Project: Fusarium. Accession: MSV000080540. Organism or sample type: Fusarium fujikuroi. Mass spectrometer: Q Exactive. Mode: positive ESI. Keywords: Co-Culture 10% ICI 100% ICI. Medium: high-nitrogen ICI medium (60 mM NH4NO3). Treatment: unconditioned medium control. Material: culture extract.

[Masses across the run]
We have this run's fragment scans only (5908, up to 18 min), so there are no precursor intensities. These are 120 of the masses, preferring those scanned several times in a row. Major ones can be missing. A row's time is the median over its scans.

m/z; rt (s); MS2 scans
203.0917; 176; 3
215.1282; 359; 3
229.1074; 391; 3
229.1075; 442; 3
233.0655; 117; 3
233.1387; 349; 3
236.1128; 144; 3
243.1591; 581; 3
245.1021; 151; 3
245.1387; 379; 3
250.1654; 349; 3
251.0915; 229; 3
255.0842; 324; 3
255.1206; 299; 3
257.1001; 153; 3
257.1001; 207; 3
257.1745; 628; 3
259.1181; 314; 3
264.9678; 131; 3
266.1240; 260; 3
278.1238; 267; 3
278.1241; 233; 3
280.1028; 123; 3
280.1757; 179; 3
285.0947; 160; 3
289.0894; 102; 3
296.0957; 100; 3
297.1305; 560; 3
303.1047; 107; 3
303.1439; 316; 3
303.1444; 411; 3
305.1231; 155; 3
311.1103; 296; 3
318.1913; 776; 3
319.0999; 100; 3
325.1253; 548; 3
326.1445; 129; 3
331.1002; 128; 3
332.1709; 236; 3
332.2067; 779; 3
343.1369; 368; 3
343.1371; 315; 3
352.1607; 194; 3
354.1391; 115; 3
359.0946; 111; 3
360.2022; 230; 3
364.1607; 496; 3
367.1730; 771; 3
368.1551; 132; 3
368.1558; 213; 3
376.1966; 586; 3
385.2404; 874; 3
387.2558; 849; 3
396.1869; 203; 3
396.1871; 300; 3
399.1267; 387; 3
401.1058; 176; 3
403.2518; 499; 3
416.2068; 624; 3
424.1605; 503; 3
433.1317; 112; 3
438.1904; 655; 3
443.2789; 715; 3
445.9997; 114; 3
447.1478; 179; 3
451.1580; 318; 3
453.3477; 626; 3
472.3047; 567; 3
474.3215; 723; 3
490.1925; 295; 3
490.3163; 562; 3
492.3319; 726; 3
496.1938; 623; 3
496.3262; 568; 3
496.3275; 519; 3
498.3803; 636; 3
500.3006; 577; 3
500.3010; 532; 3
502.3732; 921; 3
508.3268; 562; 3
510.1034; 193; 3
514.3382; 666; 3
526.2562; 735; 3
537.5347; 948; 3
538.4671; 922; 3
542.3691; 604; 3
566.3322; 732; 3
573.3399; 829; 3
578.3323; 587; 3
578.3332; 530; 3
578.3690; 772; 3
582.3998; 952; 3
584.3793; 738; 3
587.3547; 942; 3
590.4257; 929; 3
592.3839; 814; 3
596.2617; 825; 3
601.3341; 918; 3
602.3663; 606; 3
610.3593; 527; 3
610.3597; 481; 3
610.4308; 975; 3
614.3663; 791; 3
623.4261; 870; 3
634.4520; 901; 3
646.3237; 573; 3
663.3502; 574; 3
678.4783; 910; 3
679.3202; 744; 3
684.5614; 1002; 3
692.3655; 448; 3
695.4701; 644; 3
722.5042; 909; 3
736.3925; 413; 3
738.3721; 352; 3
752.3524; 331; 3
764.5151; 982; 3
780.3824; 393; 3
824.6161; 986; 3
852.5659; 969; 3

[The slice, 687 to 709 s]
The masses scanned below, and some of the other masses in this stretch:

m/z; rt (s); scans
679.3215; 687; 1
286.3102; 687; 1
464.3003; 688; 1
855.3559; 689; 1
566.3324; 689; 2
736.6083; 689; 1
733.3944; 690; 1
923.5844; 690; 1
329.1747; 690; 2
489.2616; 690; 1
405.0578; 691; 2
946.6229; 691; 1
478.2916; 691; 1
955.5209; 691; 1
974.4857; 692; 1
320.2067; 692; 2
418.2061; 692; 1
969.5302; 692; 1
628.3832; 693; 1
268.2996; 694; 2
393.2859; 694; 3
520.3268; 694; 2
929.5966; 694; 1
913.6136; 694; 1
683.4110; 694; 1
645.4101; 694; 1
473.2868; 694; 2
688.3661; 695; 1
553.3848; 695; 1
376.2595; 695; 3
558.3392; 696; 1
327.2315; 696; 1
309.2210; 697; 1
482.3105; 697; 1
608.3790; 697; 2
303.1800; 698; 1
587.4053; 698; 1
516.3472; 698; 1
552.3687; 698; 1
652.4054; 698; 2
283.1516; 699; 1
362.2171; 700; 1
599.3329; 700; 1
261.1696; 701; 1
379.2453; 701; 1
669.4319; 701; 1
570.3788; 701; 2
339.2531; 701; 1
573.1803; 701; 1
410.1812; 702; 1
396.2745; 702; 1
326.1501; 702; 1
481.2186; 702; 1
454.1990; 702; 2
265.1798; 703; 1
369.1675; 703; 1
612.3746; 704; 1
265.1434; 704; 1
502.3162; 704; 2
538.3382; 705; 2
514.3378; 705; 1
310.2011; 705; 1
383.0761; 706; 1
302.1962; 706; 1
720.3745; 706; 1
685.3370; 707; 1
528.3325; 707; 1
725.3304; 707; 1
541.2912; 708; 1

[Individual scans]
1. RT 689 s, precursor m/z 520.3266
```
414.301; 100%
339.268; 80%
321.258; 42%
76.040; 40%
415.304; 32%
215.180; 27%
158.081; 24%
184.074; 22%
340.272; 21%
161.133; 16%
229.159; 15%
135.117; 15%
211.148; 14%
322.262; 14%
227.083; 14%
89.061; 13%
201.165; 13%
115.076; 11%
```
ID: Ion C29H46NO7+, likely [M+H]+ of C29H45NO7; structure open.
Peak assignments: 414.301 C26H40NO3+; 339.268 C24H35O+; 321.258 C24H33+; 229.159 C16H21O+; 215.180 C16H23+; 211.148 C16H19+; 201.165 C15H21+; 161.133 C12H17+; 158.081 C7H12NO3+; 135.117 C10H15+; 115.076 C6H11O2+; 76.040 C2H6NO2+
Possible structures for C29H45NO7 [M+H]+ (probability): CC(=O)C(=O)OC1CCC2(C)C(CCC3C2CC(O)C2(C)C(C(C)CCC(=O)NCC(=O)O)CCC32)C1 (in silico), p=0.10; other, p=0.90

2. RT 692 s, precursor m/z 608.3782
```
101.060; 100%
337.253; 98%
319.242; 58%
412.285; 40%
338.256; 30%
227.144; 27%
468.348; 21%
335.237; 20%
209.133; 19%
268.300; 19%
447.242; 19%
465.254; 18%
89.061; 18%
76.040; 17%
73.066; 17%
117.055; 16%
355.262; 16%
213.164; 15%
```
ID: Ion C33H54NO9+, likely [M+H]+ of C33H53NO9; structure open.
Peak assignments: 468.348 C30H46NO3+; 412.285 C26H38NO3+; 337.253 C24H33O+; 319.242 C24H31+; 268.300 C18H38N+; 227.144 C16H19O+; 213.164 C16H21+; 209.133 C16H17+; 117.055 C5H9O3+; 101.060 C5H9O2+; 76.040 C2H6NO2+; 73.066 C4H9O+
Possible structures for C33H53NO9 [M+H]+ (probability): CC(CCC(=O)NCC(=O)O)C1CCC2C3C(O)CC4CC(OC(=O)CCCCCC(=O)O)CCC4(C)C3CC(O)C12C (in silico), p=0.12; CC(CCC(=O)NCC(=O)O)C1CCC2C3C(O)CC4CC(O)CCC4(C)C3CC(OC(=O)CCCCCC(=O)O)C12C (in silico), p=0.03; other, p=0.85

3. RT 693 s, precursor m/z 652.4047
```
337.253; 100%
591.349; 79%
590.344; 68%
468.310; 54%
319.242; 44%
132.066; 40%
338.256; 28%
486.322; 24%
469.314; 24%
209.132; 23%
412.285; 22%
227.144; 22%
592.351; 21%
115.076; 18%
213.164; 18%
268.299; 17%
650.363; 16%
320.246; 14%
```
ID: Best ion formula, uncertain: C35H58NO10+. Likely class: Steroids and steroid derivatives.
Peak assignments: 590.344 C33H50O9+•; 486.322 C29H44NO5+; 468.310 C26H44O7+•; 412.285 C26H38NO3+; 337.253 C24H33O+; 319.242 C24H31+; 227.144 C16H19O+; 213.164 C16H21+; 209.132 C16H17+; 132.066 C5H10NO3+; 115.076 C6H11O2+

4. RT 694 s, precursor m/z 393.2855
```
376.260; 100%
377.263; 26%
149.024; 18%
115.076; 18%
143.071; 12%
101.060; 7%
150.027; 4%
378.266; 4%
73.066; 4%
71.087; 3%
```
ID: Best ion formula, uncertain: C21H37N4O3+.
Peak assignments: 376.260 C21H34N3O3+; 149.024 C8H5O3+; 115.076 C6H11O2+; 101.060 C5H9O2+
Possible structures for C21H33N3O3 [M+NH4]+ (probability): CC(C)(C)C(=O)Nc1cc(NC(=O)C(C)(C)C)cc(NC(=O)C(C)(C)C)c1, p=0.25; other, p=0.75

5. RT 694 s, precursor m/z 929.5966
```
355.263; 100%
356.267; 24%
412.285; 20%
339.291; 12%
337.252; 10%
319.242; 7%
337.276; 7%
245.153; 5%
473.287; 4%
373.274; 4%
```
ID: A weak lead: PI 40:6, C49H83O13P, [M+NH4]+. The selected precursor is its M+1 isotope peak.

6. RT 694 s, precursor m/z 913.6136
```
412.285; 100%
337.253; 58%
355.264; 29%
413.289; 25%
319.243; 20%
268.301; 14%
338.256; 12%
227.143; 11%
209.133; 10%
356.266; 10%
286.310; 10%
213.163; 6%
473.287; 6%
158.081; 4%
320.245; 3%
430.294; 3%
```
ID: The ion is C52H85N2O11+.
Peak assignments: 412.285 C26H38NO3+; 355.264 C24H35O2+; 337.253 C24H33O+; 319.243 C24H31+; 286.310 C18H40NO+; 268.301 C18H38N+; 227.143 C16H19O+; 213.163 C16H21+; 209.133 C16H17+

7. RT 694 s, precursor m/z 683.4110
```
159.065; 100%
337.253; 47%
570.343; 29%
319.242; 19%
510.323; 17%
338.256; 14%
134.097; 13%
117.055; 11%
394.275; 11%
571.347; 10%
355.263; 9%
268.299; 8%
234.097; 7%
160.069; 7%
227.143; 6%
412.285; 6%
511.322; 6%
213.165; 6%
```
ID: Ranked ion formulas (unconfirmed): C35H59N2O11+ 0.10. By mass alone: 134.097 C9H12N+, 117.055 C5H9O3+.

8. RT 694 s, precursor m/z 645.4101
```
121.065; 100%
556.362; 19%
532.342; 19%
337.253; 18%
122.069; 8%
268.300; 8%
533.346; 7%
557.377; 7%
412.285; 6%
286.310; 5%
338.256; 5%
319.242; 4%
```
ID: Ranked ion formulas (unconfirmed): C36H57N2O8+ 0.15. By mass alone: 121.065 C8H9O+.

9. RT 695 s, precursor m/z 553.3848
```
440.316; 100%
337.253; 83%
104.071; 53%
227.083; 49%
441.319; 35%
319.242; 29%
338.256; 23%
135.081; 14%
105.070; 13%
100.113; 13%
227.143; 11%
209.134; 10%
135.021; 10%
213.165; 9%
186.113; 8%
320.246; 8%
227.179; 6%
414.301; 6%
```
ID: Ion C30H53N2O7+, likely [M+NH4]+ of C30H49NO7; structure open. Likely class: Steroids and steroid derivatives.
Peak assignments: 440.316 C28H42NO3+; 227.143 C16H19O+; 227.083 C13H11N2O2+; 213.165 C16H21+; 209.134 C16H17+; 186.113 C9H16NO3+; 135.081 C9H11O+; 105.070 C8H9+; 104.071 C4H10NO2+; 100.113 C6H14N+

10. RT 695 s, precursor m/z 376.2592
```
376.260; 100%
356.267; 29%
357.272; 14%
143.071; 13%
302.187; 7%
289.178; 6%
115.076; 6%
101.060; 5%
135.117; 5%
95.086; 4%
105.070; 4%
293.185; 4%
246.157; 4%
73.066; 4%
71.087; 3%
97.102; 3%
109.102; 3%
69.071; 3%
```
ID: Best ion formula, uncertain: C21H34N3O3+. This scan alone may not settle the call.

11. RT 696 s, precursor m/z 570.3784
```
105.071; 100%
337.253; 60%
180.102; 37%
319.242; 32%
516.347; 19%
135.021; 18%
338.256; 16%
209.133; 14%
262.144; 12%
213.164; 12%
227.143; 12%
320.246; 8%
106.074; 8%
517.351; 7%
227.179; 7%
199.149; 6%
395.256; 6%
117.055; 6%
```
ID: Tentatively COC(=O)C(Cc1ccccc1)NC(=O)CCC(C)C1CCC2C3C(O)CC4CC(O)CCC4(C)C3CC(O)C12C or a related isomer (C34H51NO6, [M+H]+). Likely class: Steroids and steroid derivatives.
Peak assignments: 516.347 C34H46NO3+; 337.253 C24H33O+; 319.242 C24H31+; 262.144 C15H20NO3+; 227.143 C16H19O+; 213.164 C16H21+; 209.133 C16H17+; 199.149 C15H19+; 180.102 C10H14NO2+; 117.055 C5H9O3+; 105.071 C8H9+
Possible structures for C34H51NO6 [M+H]+ (probability): COC(=O)C(Cc1ccccc1)NC(=O)CCC(C)C1CCC2C3C(O)CC4CC(O)CCC4(C)C3CC(O)C12C, p=0.14; CC(CCC(=O)NCC(=O)OCCc1ccccc1)C1CCC2C3C(O)CC4CC(O)CCC4(C)C3CC(O)C12C (in silico), p=0.07; other, p=0.79

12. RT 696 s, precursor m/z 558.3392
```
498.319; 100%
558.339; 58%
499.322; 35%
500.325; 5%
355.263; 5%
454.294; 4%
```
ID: Comes out with scan 9, and the two masses fit one molecule, C30H49NO7, as [M+NH4]+ there and [M+Na]+ here. So this ion is probably C30H49NNaO7+.
Peak assignments: 558.339 C30H49NNaO7+ (precursor); 498.319 C28H45NNaO5+; 355.263 C22H36NaO2+

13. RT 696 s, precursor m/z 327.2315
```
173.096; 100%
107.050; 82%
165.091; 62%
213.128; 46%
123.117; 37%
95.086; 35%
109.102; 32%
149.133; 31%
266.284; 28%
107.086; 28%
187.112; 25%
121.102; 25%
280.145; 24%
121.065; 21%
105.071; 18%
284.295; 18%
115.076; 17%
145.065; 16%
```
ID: The ion is C22H31O2+.
Peak assignments: 213.128 C15H17O+; 187.112 C13H15O+; 173.096 C12H13O+; 165.091 C10H13O2+; 149.133 C11H17+; 145.065 C10H9O+; 123.117 C9H15+; 121.102 C9H13+; 121.065 C8H9O+; 115.076 C6H11O2+; 109.102 C8H13+; 107.086 C8H11+; 107.050 C7H7O+; 105.071 C8H9+; 95.086 C7H11+

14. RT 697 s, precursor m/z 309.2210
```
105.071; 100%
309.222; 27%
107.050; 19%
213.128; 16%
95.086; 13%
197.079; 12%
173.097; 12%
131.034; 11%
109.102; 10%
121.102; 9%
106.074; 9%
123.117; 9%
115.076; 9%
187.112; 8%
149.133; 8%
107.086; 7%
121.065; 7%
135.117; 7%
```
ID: The ion is C22H29O+.
Peak assignments: 309.222 C22H29O+ (precursor); 213.128 C15H17O+; 187.112 C13H15O+; 173.097 C12H13O+; 149.133 C11H17+; 135.117 C10H15+; 123.117 C9H15+; 121.102 C9H13+; 121.065 C8H9O+; 109.102 C8H13+; 107.086 C8H11+; 107.050 C7H7O+; 105.071 C8H9+; 95.086 C7H11+

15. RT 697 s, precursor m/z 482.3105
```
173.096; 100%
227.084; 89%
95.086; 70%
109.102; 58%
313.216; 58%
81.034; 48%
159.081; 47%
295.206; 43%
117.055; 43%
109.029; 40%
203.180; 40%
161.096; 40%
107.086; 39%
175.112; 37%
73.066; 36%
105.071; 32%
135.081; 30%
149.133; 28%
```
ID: By mass alone: 149.133 C11H17+, 117.055 C5H9O3+, 109.102 C8H13+, 109.029 C6H5O2+, 107.086 C8H11+, 105.071 C8H9+, 95.086 C7H11+, 81.034 C5H5O+, 73.066 C4H9O+.

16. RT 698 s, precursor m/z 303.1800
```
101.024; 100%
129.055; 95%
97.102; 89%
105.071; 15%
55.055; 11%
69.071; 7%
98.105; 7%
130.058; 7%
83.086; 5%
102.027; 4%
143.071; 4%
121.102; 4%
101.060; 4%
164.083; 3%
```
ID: Ion C15H27O6+, likely [M+H]+ of C15H26O6; structure open.
Peak assignments: 129.055 C6H9O3+; 105.071 C8H9+; 101.024 C4H5O3+; 97.102 C7H13+; 83.086 C6H11+; 69.071 C5H9+; 55.055 C4H7+

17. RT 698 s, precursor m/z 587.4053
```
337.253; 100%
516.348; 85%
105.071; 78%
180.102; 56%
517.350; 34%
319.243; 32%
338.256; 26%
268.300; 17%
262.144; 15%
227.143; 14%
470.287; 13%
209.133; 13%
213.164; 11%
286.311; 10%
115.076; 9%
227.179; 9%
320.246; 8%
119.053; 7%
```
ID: Appears at about the same time as scan 11, and the two masses fit one molecule, C34H51NO6, as [M+H]+ there and [M+NH4]+ here. The ion is then C34H55N2O6+.
Peak assignments: 516.348 C34H46NO3+; 337.253 C24H33O+; 319.243 C24H31+; 286.311 C18H40NO+; 268.300 C18H38N+; 262.144 C15H20NO3+; 227.179 C17H23+; 227.143 C16H19O+; 213.164 C16H21+; 209.133 C16H17+; 180.102 C10H14NO2+; 115.076 C6H11O2+; 105.071 C8H9+
Possible structures for C34H51NO6 [M+NH4]+ (probability): COC(=O)C(Cc1ccccc1)NC(=O)CCC(C)C1CCC2C3C(O)CC4CC(O)CCC4(C)C3CC(O)C12C, p=0.06; CC(CCC(=O)NCC(=O)OCCc1ccccc1)C1CCC2C3C(O)CC4CC(O)CCC4(C)C3CC(O)C12C (in silico), p=0.05; other, p=0.89

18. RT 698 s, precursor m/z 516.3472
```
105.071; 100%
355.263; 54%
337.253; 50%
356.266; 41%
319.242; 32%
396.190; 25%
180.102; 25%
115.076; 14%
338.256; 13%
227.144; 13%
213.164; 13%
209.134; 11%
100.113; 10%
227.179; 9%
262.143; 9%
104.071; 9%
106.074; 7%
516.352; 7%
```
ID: By mass alone: 105.071 C8H9+, 104.071 C4H10NO2+, 100.113 C6H14N+.

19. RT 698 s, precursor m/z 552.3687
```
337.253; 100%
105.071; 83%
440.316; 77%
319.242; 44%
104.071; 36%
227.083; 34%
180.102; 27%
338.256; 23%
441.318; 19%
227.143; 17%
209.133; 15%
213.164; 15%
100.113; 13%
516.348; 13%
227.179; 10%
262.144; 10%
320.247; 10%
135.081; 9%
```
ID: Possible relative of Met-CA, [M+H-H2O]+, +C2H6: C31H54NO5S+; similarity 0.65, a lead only. Losses from the precursor: 2 H2O to 516.348. By mass alone: 105.071 C8H9+, 104.071 C4H10NO2+, 100.113 C6H14N+.

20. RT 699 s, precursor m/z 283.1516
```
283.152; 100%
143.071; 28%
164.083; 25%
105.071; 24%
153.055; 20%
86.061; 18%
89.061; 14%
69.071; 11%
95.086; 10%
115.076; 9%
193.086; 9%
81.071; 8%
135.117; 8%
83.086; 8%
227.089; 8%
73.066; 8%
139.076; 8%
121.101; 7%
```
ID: Best ion formula, uncertain: C13H24NaO5+. This ion alone may not settle the call.
Peak assignments: 283.152 C13H24NaO5+ (precursor); 227.089 C9H16NaO5+; 164.083 C10H12O2+•; 153.055 C8H9O3+; 139.076 C8H11O2+; 135.117 C10H15+; 121.101 C9H13+; 115.076 C6H11O2+; 105.071 C8H9+; 95.086 C7H11+; 89.061 C4H9O2+; 83.086 C6H11+; 81.071 C6H9+; 73.066 C4H9O+; 69.071 C5H9+

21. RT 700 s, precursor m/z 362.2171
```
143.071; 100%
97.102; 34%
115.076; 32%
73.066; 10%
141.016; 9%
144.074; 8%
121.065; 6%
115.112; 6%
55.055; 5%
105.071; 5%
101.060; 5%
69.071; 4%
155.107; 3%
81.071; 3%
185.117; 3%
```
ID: Ion C17H32NO7+, likely [M+NH4]+ of C17H28O7; structure open.
Peak assignments: 121.065 C8H9O+; 115.112 C7H15O+; 115.076 C6H11O2+; 105.071 C8H9+; 101.060 C5H9O2+; 97.102 C7H13+; 73.066 C4H9O+; 55.055 C4H7+

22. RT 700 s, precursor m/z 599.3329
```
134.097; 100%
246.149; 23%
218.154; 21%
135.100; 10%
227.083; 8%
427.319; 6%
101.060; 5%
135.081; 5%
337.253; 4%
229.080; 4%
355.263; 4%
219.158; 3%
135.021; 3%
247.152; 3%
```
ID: By mass alone: 134.097 C9H12N+, 101.060 C5H9O2+.

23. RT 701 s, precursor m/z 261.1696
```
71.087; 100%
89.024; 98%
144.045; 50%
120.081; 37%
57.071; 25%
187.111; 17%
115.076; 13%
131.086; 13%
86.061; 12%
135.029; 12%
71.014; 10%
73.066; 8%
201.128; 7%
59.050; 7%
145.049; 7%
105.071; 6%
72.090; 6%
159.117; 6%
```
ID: By mass alone: 131.086 C10H11+, 120.081 C8H10N+, 105.071 C8H9+, 89.024 C3H5O3+, 86.061 C4H8NO+, 73.066 C4H9O+, 71.087 C5H11+, 71.014 C3H3O2+, 59.050 C3H7O+, 57.071 C4H9+.

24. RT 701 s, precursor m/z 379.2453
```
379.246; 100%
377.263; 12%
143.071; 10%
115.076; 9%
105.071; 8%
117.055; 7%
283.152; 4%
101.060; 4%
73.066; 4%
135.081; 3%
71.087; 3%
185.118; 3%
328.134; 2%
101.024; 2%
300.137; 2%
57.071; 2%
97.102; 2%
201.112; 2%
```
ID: Best ion formula, uncertain: C20H36NaO5+. The call may need more than this one scan.
Peak assignments: 379.246 C20H36NaO5+ (precursor); 283.152 C13H24NaO5+; 201.112 C10H17O4+; 185.118 C10H17O3+; 135.081 C9H11O+; 117.055 C5H9O3+; 115.076 C6H11O2+; 105.071 C8H9+; 101.060 C5H9O2+; 101.024 C4H5O3+; 97.102 C7H13+; 73.066 C4H9O+; 71.087 C5H11+

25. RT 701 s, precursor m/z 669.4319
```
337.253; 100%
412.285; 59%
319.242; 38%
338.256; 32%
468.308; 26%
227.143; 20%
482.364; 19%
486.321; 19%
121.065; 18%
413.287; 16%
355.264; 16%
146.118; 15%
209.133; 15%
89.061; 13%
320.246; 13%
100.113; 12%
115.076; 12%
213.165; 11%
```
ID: Ranked ion formulas (unconfirmed): C35H61N2O10+ 0.13. By mass alone: 100.113 C6H14N+, 89.061 C4H9O2+.

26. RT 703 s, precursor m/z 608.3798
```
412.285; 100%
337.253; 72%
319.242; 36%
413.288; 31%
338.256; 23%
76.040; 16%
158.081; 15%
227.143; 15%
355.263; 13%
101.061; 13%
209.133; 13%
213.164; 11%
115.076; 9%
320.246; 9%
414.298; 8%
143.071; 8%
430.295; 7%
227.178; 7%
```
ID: Ion C33H54NO9+, likely [M+H]+ of C33H53NO9; structure open.
Peak assignments: 430.295 C26H40NO4+; 412.285 C26H38NO3+; 355.263 C24H35O2+; 337.253 C24H33O+; 319.242 C24H31+; 227.143 C16H19O+; 213.164 C16H21+; 209.133 C16H17+; 158.081 C7H12NO3+; 115.076 C6H11O2+; 101.061 C5H9O2+; 76.040 C2H6NO2+
Possible structures for C33H53NO9 [M+H]+ (probability): CC(CCC(=O)NCC(=O)O)C1CCC2C3C(O)CC4CC(OC(=O)CCCCCC(=O)O)CCC4(C)C3CC(O)C12C (in silico), p=0.12; CC(CCC(=O)NCC(=O)O)C1CCC2C3C(O)CC4CC(O)CCC4(C)C3CC(OC(=O)CCCCCC(=O)O)C12C (in silico), p=0.03; other, p=0.85

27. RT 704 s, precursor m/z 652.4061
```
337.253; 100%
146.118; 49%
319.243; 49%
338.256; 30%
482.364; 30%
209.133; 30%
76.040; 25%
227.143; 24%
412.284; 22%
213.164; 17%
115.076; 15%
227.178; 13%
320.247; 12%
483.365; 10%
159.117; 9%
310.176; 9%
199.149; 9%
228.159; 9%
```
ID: Best ion formula, uncertain: C35H58NO10+. This scan alone may not settle the call.
Peak assignments: 482.364 C31H48NO3+; 412.284 C26H38NO3+; 337.253 C24H33O+; 319.243 C24H31+; 228.159 C12H22NO3+; 227.143 C16H19O+; 213.164 C16H21+; 209.133 C16H17+; 199.149 C15H19+; 159.117 C12H15+; 146.118 C7H16NO2+; 115.076 C6H11O2+; 76.040 C2H6NO2+

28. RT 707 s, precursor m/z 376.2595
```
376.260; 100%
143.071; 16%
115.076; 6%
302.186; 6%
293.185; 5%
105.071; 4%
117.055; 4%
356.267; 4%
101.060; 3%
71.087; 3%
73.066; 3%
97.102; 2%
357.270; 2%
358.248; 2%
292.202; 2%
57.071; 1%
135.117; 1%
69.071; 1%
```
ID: Ion C21H34N3O3+, likely [M+H]+ of C21H33N3O3; structure open.
Peak assignments: 376.260 C21H34N3O3+ (precursor); 358.248 C21H32N3O2+; 302.186 C17H24N3O2+; 292.202 C16H26N3O2+; 135.117 C10H15+; 117.055 C5H9O3+; 115.076 C6H11O2+; 105.071 C8H9+; 101.060 C5H9O2+; 97.102 C7H13+; 73.066 C4H9O+; 71.087 C5H11+; 69.071 C5H9+
Possible structures for C21H33N3O3 [M+H]+ (probability): CC(C)(C)C(=O)Nc1cc(NC(=O)C(C)(C)C)cc(NC(=O)C(C)(C)C)c1, p=0.34; other, p=0.66

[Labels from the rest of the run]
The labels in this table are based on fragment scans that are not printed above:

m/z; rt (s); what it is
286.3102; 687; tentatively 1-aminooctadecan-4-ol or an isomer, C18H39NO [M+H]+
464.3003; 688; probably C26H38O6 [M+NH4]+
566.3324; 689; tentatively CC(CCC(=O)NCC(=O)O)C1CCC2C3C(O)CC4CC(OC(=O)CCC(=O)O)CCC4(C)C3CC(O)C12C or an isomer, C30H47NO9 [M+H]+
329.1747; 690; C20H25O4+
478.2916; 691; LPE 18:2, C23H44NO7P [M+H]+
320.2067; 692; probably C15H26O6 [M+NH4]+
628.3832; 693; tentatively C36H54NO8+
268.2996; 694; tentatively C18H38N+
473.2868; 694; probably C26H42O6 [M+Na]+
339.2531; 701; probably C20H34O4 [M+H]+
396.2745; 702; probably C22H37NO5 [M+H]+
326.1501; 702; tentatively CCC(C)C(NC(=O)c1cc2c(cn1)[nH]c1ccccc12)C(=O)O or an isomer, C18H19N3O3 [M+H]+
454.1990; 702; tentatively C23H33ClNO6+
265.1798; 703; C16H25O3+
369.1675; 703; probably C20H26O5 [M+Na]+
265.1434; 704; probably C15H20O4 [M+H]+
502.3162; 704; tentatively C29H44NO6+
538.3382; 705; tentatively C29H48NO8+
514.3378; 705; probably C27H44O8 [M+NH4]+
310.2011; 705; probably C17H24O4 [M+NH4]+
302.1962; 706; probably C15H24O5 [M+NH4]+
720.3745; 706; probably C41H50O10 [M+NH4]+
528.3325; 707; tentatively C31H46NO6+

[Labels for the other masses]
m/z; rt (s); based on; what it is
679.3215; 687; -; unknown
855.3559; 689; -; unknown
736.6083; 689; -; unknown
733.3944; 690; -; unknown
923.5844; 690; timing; probably [2M+Na]+ of the molecule that gives 473.2868 (C26H42O6)
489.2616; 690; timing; probably [M+K]+ of the molecule that gives 473.2868 (C26H42O6)
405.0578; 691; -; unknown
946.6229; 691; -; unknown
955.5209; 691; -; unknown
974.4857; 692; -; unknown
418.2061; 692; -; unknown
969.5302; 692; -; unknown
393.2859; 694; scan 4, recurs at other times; tentatively C21H37N4O3+ (perhaps background, or a peak's tail)
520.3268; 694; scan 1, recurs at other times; probably C29H45NO7 [M+H]+ (perhaps background, or a peak's tail)
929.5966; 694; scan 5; perhaps an isotope peak of C49H87NO13P+
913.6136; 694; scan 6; C52H85N2O11+
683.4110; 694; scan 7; unknown
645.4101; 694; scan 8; unknown
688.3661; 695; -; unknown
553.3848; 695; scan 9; probably C30H49NO7 [M+NH4]+
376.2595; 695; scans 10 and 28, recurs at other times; probably C21H33N3O3 [M+H]+ (perhaps background, or a peak's tail)
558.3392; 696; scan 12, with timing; probably [M+Na]+ of the molecule that gives 553.3848 (C30H49NO7)
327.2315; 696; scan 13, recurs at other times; C22H31O2+ (perhaps background, or a peak's tail)
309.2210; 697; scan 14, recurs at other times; C22H29O+ (perhaps background, or a peak's tail)
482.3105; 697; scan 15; unknown
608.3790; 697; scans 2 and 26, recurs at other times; probably C33H53NO9 [M+H]+ (perhaps background, or a peak's tail)
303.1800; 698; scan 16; probably C15H26O6 [M+H]+
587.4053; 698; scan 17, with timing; probably [M+NH4]+ of the molecule that gives 570.3788 (C34H51NO6)
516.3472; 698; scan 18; unknown
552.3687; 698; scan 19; unknown
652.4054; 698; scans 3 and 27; tentatively C35H58NO10+
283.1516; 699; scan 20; tentatively C13H24NaO5+
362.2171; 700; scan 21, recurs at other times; probably C17H28O7 [M+NH4]+ (perhaps background, or a peak's tail)
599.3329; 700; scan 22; unknown
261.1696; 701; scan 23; unknown
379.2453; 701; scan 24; tentatively C20H36NaO5+
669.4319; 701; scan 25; unknown
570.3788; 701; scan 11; tentatively COC(=O)C(Cc1ccccc1)NC(=O)CCC(C)C1CCC2C3C(O)CC4CC(O)CCC4(C)C3CC(O)C12C or an isomer, C34H51NO6 [M+H]+
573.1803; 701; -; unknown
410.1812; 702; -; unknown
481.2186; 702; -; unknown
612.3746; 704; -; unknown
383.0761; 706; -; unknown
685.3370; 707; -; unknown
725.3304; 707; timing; probably [M+Na]+ of the molecule that gives 720.3745 (C41H50O10)
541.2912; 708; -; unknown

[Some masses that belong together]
- At 694 s, 3 masses probably come from one molecule, C26H42O6: 473.2868 [M+Na]+, 489.2616 [M+K]+ and 923.5844 [2M+Na]+.
- At 695 s, 2 masses probably come from one molecule, C30H49NO7: 553.3848 [M+NH4]+ and 558.3392 [M+Na]+.
- At 701 s, 2 masses probably come from one molecule, tentatively COC(=O)C(Cc1ccccc1)NC(=O)CCC(C)C1CCC2C3C(O)CC4CC(O)CCC4(C)C3CC(O)C12C or an isomer (C34H51NO6): 570.3788 [M+H]+ and 587.4053 [M+NH4]+.
- At 706 s, 2 masses probably come from one molecule, C41H50O10: 720.3745 [M+NH4]+ and 725.3304 [M+Na]+.